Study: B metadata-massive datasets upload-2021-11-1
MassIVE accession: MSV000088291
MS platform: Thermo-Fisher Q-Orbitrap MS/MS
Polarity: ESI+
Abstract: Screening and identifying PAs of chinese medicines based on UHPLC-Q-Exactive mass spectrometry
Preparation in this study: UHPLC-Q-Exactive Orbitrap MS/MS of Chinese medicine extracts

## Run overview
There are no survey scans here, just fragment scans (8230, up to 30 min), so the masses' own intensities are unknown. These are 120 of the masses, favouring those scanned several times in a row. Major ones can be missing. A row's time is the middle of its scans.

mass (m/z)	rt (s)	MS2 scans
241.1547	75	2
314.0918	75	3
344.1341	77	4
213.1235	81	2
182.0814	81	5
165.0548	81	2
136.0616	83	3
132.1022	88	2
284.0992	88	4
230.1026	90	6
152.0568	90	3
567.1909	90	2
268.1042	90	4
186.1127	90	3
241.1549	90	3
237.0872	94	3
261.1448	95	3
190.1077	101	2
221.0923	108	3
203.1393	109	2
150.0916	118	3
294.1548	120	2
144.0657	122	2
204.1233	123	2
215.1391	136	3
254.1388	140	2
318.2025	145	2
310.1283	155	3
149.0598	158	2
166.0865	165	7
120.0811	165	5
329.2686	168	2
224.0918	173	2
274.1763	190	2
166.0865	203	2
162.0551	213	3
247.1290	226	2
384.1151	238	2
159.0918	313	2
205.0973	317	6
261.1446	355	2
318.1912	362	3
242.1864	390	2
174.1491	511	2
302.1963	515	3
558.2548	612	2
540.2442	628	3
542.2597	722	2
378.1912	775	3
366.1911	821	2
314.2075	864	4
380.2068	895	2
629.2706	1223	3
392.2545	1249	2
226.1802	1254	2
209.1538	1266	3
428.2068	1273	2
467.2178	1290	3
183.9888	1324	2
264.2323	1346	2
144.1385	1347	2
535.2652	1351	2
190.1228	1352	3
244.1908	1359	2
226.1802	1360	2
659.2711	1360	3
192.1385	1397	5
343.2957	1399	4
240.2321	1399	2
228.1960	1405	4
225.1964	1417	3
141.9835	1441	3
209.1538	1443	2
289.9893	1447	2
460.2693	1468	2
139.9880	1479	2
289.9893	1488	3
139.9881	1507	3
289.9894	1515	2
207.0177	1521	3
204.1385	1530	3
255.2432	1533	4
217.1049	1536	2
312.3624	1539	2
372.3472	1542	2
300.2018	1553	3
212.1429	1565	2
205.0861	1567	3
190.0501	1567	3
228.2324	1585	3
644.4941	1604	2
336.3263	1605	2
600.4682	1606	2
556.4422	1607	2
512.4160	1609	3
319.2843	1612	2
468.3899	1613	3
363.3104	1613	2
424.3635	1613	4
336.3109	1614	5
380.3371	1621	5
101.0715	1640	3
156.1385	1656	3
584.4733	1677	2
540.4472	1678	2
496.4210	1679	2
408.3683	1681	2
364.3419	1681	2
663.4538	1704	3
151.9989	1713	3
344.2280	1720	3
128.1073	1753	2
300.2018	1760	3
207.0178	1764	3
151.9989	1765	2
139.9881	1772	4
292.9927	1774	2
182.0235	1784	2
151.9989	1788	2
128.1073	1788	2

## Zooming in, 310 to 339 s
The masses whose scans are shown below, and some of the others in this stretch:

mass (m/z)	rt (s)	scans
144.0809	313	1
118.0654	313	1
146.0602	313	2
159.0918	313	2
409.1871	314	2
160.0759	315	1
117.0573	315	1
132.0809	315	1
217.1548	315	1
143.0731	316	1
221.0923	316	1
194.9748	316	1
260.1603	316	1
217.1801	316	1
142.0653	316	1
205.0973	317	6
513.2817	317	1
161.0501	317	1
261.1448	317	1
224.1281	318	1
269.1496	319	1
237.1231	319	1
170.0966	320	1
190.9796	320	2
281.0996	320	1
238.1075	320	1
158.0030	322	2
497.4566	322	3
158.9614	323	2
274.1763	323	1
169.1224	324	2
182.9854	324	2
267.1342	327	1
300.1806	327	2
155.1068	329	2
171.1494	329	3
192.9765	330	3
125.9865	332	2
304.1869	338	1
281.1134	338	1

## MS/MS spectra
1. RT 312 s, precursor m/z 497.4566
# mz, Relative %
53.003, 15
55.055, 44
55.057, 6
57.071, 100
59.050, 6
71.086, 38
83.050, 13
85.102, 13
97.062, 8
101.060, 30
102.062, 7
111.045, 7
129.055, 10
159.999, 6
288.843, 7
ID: Tentative composition C31H61O4+.
Fragment ions: m/z 53.003 C3HO+ | m/z 55.055 C4H7+ | m/z 57.071 C4H9+ | m/z 59.050 C3H7O+ | m/z 71.086 C5H11+ | m/z 83.050 C5H7O+ | m/z 85.102 C6H13+ | m/z 101.060 C5H9O2+ | m/z 111.045 C6H7O2+ | m/z 129.055 C6H9O3+

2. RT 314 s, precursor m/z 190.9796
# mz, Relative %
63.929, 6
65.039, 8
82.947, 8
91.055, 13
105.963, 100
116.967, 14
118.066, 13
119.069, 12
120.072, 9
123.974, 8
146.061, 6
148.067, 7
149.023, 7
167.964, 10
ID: Reads as calcium adduct ion (CaC3H7N2O3S+).

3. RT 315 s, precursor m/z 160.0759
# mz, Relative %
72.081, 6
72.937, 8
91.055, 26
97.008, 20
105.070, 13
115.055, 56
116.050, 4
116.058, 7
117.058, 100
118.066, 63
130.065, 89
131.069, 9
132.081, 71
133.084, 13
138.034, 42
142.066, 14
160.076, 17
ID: Tentatively Indole-3-acetaldehyde, O=CCc1c[nH]c2ccccc12 or a related isomer (C10H9NO, [M+H]+). Likely class: Indoles and derivatives.
Fragment ions: m/z 91.055 C7H7+ | m/z 105.070 C8H9+ | m/z 115.055 C9H7+ | m/z 116.050 C8H6N+ | m/z 117.058 C8H7N+• | m/z 118.066 C8H8N+ | m/z 130.065 C9H8N+ | m/z 132.081 C9H10N+ | m/z 142.066 C10H8N+ | m/z 160.076 C10H10NO+ precursor
Chance of each structure for C10H9NO [M+H]+: Indole-3-acetaldehyde, O=CCc1c[nH]c2ccccc12, p=36% | other, p=64%

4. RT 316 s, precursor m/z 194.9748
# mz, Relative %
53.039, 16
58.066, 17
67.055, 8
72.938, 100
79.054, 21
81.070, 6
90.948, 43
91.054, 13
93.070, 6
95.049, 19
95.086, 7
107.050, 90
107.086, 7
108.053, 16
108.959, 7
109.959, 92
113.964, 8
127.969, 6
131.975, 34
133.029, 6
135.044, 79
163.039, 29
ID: No formula scored well. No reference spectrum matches.

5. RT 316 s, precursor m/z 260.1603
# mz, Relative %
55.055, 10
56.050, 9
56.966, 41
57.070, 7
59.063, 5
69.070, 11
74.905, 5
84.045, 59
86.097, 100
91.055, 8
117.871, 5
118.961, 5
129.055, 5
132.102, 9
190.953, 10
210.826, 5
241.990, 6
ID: Low-mass fragments fit 132.102 C6H14NO2+, 129.055 C6H9O3+, 86.097 C5H12N+, 69.070 C5H9+, 57.070 C4H9+, 56.050 C3H6N+, 55.055 C4H7+. Often a marker: 86.097 (leucine or isoleucine immonium); isomers are possible. No formula scored well. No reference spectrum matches.

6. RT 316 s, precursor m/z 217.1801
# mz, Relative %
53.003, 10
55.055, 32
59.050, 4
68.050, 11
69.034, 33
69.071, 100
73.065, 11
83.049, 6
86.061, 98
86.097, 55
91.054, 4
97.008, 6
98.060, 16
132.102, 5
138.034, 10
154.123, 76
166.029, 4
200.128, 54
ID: Low-mass fragments fit 73.065 C4H9O+. No formula scored well. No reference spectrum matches.

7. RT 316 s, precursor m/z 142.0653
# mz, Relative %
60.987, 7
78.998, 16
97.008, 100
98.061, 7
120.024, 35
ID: Appears at about the same time as scan 3, and the two masses fit one molecule, C10H9NO, as [M+H]+ there and [M+H-H2O]+ here. That would make the ion C10H8N+.

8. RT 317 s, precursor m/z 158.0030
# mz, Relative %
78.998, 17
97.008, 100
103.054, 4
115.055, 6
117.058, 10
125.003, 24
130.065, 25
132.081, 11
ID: No formula scored well. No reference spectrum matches.

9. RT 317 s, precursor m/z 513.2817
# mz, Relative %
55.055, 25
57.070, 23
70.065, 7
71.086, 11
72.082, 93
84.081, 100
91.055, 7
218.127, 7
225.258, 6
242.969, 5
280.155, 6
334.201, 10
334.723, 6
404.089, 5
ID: Low-mass fragments fit 91.055 C7H7+, 84.081 C5H10N+, 71.086 C5H11+, 70.065 C4H8N+, 57.070 C4H9+, 55.055 C4H7+. Often a marker: 84.081 (lysine or pipecolate immonium); isomers are possible. No formula scored well. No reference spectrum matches.

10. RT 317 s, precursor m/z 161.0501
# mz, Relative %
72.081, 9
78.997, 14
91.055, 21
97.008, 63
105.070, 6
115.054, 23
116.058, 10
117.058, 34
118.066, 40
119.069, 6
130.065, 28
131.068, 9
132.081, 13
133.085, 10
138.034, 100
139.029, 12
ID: No formula scored well. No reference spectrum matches.

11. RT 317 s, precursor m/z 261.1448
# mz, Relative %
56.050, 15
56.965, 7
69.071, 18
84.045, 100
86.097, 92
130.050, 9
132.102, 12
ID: Tentatively 2-[[(4S)-4-amino-4-carboxybutanoyl]amino]hexanoic acid, CCCCC(NC(=O)CCC(N)C(=O)O)C(=O)O or a related isomer (C11H20N2O5, [M+H]+).
Fragment ions: m/z 56.050 C3H6N+ | m/z 69.071 C5H9+ | m/z 84.045 C4H6NO+ | m/z 86.097 C5H12N+ | m/z 130.050 C5H8NO3+ | m/z 132.102 C6H14NO2+

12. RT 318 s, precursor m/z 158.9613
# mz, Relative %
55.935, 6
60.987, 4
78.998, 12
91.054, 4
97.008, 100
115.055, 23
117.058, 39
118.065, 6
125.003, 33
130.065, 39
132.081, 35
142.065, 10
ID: No formula scored well. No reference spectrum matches.

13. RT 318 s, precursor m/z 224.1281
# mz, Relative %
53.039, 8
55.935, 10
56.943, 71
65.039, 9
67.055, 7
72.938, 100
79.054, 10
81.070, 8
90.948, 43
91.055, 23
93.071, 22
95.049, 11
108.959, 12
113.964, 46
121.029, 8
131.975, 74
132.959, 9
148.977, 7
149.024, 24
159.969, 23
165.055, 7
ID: Ion formula C12H18NO3+; adduct and structure open. Much of the strong signal is not assigned to this ion.

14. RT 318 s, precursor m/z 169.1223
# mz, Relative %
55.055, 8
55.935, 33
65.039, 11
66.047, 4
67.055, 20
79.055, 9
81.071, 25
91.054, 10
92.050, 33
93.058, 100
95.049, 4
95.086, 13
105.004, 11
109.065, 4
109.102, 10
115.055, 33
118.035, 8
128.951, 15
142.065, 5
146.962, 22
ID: Ion C10H17O2+, likely [M+H]+ of C10H16O2; structure open. Much of the strong signal is not assigned to this ion.

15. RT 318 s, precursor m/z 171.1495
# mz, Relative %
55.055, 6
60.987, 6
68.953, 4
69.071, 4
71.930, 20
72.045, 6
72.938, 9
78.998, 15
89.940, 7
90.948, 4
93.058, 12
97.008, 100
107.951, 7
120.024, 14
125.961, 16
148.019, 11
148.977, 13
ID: Tentative composition C9H19N2O+. The call may need more than this one scan. Much of the strong signal is not assigned to this ion.

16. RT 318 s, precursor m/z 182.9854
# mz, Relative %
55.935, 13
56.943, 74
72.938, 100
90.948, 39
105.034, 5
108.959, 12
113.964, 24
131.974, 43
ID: Likely inorganic or metal-containing ion.

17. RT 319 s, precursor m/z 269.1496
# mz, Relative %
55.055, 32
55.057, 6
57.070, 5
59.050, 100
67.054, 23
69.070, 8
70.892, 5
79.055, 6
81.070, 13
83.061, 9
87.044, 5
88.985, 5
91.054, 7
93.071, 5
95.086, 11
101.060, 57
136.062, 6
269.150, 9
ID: Tentative composition C13H21N2O4+. The call may need more than this one scan.
Fragment ions: m/z 55.055 C4H7+ | m/z 57.070 C4H9+ | m/z 59.050 C3H7O+ | m/z 67.054 C5H7+ | m/z 69.070 C5H9+ | m/z 79.055 C6H7+ | m/z 81.070 C6H9+ | m/z 83.061 C4H7N2+ | m/z 87.044 C4H7O2+ | m/z 91.054 C7H7+ | m/z 93.071 C7H9+ | m/z 95.086 C7H11+ | m/z 101.060 C5H9O2+ | m/z 269.150 C13H21N2O4+ precursor

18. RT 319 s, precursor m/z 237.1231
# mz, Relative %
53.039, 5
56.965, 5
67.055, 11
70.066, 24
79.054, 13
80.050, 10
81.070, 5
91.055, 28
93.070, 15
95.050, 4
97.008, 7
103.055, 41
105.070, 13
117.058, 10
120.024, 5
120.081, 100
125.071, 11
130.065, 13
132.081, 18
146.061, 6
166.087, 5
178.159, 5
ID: Ion C12H17N2O3+, likely [M+H]+ of C12H16N2O3; structure open.
Fragment ions: m/z 53.039 C4H5+ | m/z 67.055 C5H7+ | m/z 70.066 C4H8N+ | m/z 79.054 C6H7+ | m/z 80.050 C5H6N+ | m/z 81.070 C6H9+ | m/z 91.055 C7H7+ | m/z 93.070 C7H9+ | m/z 95.050 C6H7O+ | m/z 103.055 C8H7+ | m/z 105.070 C8H9+ | m/z 120.081 C8H10N+ | m/z 125.071 C6H9N2O+ | m/z 130.065 C9H8N+ | m/z 132.081 C9H10N+ | m/z 146.061 C9H8NO+ | m/z 166.087 C9H12NO2+

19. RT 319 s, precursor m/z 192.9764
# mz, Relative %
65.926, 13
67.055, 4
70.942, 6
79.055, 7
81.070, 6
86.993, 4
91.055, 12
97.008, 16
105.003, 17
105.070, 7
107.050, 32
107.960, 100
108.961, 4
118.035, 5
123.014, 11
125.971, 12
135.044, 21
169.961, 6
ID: No formula scored well. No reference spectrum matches.

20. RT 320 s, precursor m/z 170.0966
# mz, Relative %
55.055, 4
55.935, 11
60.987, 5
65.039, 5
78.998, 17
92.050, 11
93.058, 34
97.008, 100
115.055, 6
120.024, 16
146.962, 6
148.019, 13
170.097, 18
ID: Ion formula C12H12N+; adduct and structure open.

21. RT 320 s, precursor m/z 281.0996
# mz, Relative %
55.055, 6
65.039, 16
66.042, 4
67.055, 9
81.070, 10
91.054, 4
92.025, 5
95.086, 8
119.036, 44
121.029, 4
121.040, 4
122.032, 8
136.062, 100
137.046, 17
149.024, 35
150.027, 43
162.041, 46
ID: Tentative composition C10H13N6O4+.
Fragment ions: m/z 55.055 C4H7+ | m/z 65.039 C5H5+ | m/z 67.055 C5H7+ | m/z 81.070 C6H9+ | m/z 92.025 C4H2N3+ | m/z 119.036 C5H3N4+ | m/z 136.062 C5H6N5+ | m/z 137.046 C5H5N4O+ | m/z 162.041 C6H4N5O+

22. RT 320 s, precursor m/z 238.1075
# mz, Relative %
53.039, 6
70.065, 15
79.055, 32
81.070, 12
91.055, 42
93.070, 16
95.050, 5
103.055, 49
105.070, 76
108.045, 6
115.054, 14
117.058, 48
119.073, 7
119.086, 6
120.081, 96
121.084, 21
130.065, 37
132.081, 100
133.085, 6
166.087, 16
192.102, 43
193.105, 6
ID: Ion C12H16NO4+, likely [M+H]+ of C12H15NO4; structure open.
Fragment ions: m/z 53.039 C4H5+ | m/z 70.065 C4H8N+ | m/z 79.055 C6H7+ | m/z 81.070 C6H9+ | m/z 91.055 C7H7+ | m/z 93.070 C7H9+ | m/z 95.050 C6H7O+ | m/z 103.055 C8H7+ | m/z 105.070 C8H9+ | m/z 108.045 C6H6NO+ | m/z 115.054 C9H7+ | m/z 117.058 C8H7N+• | m/z 119.086 C9H11+ | m/z 120.081 C8H10N+ | m/z 130.065 C9H8N+ | m/z 132.081 C9H10N+ | m/z 166.087 C9H12NO2+ | m/z 192.102 C11H14NO2+
Chance of each structure for C12H15NO4 [M+H]+: 2-[(2-methoxyacetyl)amino]-3-phenylpropanoic acid, COCC(=O)NC(Cc1ccccc1)C(=O)O, p=6% | N-lactoyl-phenylalanine, CC(O)C(=O)NC(Cc1ccccc1)C(=O)O, p=6% | other, p=88%

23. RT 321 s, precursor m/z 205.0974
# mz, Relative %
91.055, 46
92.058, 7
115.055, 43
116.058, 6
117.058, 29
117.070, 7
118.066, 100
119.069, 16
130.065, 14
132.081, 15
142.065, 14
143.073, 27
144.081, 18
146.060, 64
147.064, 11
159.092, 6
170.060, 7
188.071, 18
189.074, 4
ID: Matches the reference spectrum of Tryptophan. Formula C11H12N2O2, ion [M+H]+, structure NC(Cc1c[nH]c2ccccc12)C(=O)O. Isomers are not excluded.
Fragment ions: m/z 91.055 C7H7+ | m/z 115.055 C9H7+ | m/z 117.058 C8H7N+• | m/z 117.070 C9H9+ | m/z 118.066 C8H8N+ (piece *c1c[nH]c2ccccc12) | m/z 130.065 C9H8N+ indolylmethyl (quinolinium) | m/z 132.081 C9H10N+ (piece *Cc1c[nH]c2ccccc12) | m/z 142.065 C10H8N+ | m/z 143.073 C10H9N+• | m/z 144.081 C10H10N+ | m/z 146.060 C9H8NO+ | m/z 159.092 C10H11N2+ tryptophan immonium | m/z 170.060 C11H8NO+ | m/z 188.071 C11H10NO2+

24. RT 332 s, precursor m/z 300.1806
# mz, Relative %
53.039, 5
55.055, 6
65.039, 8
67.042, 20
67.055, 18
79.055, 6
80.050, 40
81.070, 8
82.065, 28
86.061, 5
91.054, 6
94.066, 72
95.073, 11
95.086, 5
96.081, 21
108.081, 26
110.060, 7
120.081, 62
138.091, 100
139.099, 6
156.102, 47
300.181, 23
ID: Ion formula C15H26NO5+; adduct and structure open. Likely class: Tropane alkaloids.
Fragment ions: m/z 53.039 C4H5+ | m/z 55.055 C4H7+ | m/z 65.039 C5H5+ | m/z 67.055 C5H7+ | m/z 79.055 C6H7+ | m/z 80.050 C5H6N+ | m/z 81.070 C6H9+ | m/z 82.065 C5H8N+ | m/z 86.061 C4H8NO+ | m/z 91.054 C7H7+ | m/z 94.066 C6H8N+ | m/z 95.086 C7H11+ | m/z 96.081 C6H10N+ | m/z 108.081 C7H10N+ | m/z 110.060 C6H8NO+ | m/z 120.081 C8H10N+ | m/z 138.091 C8H12NO+ | m/z 156.102 C8H14NO2+ | m/z 300.181 C15H26NO5+ precursor

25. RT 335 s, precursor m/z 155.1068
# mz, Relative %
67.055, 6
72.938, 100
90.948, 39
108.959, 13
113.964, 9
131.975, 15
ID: Ion C9H15O2+, likely [M+H]+ of C9H14O2; structure open. Much of the strong signal is not assigned to this ion.

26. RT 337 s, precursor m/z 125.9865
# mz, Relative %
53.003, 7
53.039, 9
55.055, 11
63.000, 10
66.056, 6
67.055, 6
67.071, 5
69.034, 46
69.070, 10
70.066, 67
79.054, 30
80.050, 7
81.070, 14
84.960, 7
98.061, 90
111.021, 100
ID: No formula scored well. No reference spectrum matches.

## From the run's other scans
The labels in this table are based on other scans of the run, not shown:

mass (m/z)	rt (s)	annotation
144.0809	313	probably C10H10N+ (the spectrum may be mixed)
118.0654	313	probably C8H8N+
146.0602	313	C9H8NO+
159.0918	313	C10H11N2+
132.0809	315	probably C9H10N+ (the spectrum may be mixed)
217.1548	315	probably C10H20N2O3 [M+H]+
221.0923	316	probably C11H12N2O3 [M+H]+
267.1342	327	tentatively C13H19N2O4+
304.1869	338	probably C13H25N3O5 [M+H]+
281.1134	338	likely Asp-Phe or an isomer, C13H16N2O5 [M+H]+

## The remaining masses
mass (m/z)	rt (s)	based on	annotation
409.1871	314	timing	probably [2M+H]+ of the molecule that gives 205.0973 (putatively Tryptophan)
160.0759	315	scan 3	tentatively Indole-3-acetaldehyde or an isomer, C10H9NO [M+H]+
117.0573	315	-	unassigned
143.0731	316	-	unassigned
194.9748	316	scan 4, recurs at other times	unassigned (perhaps background, or a peak's tail)
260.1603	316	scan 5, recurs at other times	unassigned (perhaps background, or a peak's tail)
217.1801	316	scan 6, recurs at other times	unassigned (perhaps background, or a peak's tail)
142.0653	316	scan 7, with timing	probably [M+H-H2O]+ of the molecule that gives 160.0759 (tentatively Indole-3-acetaldehyde or an isomer)
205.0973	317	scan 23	putatively Tryptophan, C11H12N2O2 [M+H]+
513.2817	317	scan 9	unassigned
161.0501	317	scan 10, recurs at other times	unassigned (perhaps background, or a peak's tail)
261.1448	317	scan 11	tentatively 2-[[(4S)-4-amino-4-carboxybutanoyl]amino]hexanoic acid or an isomer, C11H20N2O5 [M+H]+
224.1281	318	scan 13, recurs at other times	probably C12H18NO3+ (the spectrum may be mixed) (perhaps background, or a peak's tail)
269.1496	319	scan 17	tentatively C13H21N2O4+
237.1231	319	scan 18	probably C12H16N2O3 [M+H]+
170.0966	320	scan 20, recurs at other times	probably C12H12N+ (perhaps background, or a peak's tail)
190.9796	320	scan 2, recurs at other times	probably a calcium adduct ion (perhaps background, or a peak's tail)
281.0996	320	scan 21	tentatively C10H13N6O4+
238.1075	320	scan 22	probably C12H15NO4 [M+H]+
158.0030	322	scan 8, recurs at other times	unassigned (perhaps background, or a peak's tail)
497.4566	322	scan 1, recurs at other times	tentatively C31H61O4+ (perhaps background, or a peak's tail)
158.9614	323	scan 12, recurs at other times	unassigned (perhaps background, or a peak's tail)
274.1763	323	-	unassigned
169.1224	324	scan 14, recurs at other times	probably C10H16O2 [M+H]+ (the spectrum may be mixed) (perhaps background, or a peak's tail)
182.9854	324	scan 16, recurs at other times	probably an inorganic or metal-containing ion (perhaps background, or a peak's tail)
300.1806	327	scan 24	C15H26NO5+
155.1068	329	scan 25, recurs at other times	probably C9H14O2 [M+H]+ (the spectrum may be mixed) (perhaps background, or a peak's tail)
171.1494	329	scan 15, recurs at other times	tentatively C9H19N2O+ (the spectrum may be mixed) (perhaps background, or a peak's tail)
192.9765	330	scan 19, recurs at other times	unassigned (perhaps background, or a peak's tail)
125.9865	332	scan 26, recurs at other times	unassigned (perhaps background, or a peak's tail)

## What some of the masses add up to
- At 315 s, 2 masses probably come from one molecule, tentatively Indole-3-acetaldehyde or an isomer (C10H9NO): 160.0759 [M+H]+ and 142.0653 [M+H-H2O]+.
- At 317 s, 2 masses probably come from one molecule, putatively Tryptophan (C11H12N2O2): 205.0973 [M+H]+ and 409.1871 [2M+H]+.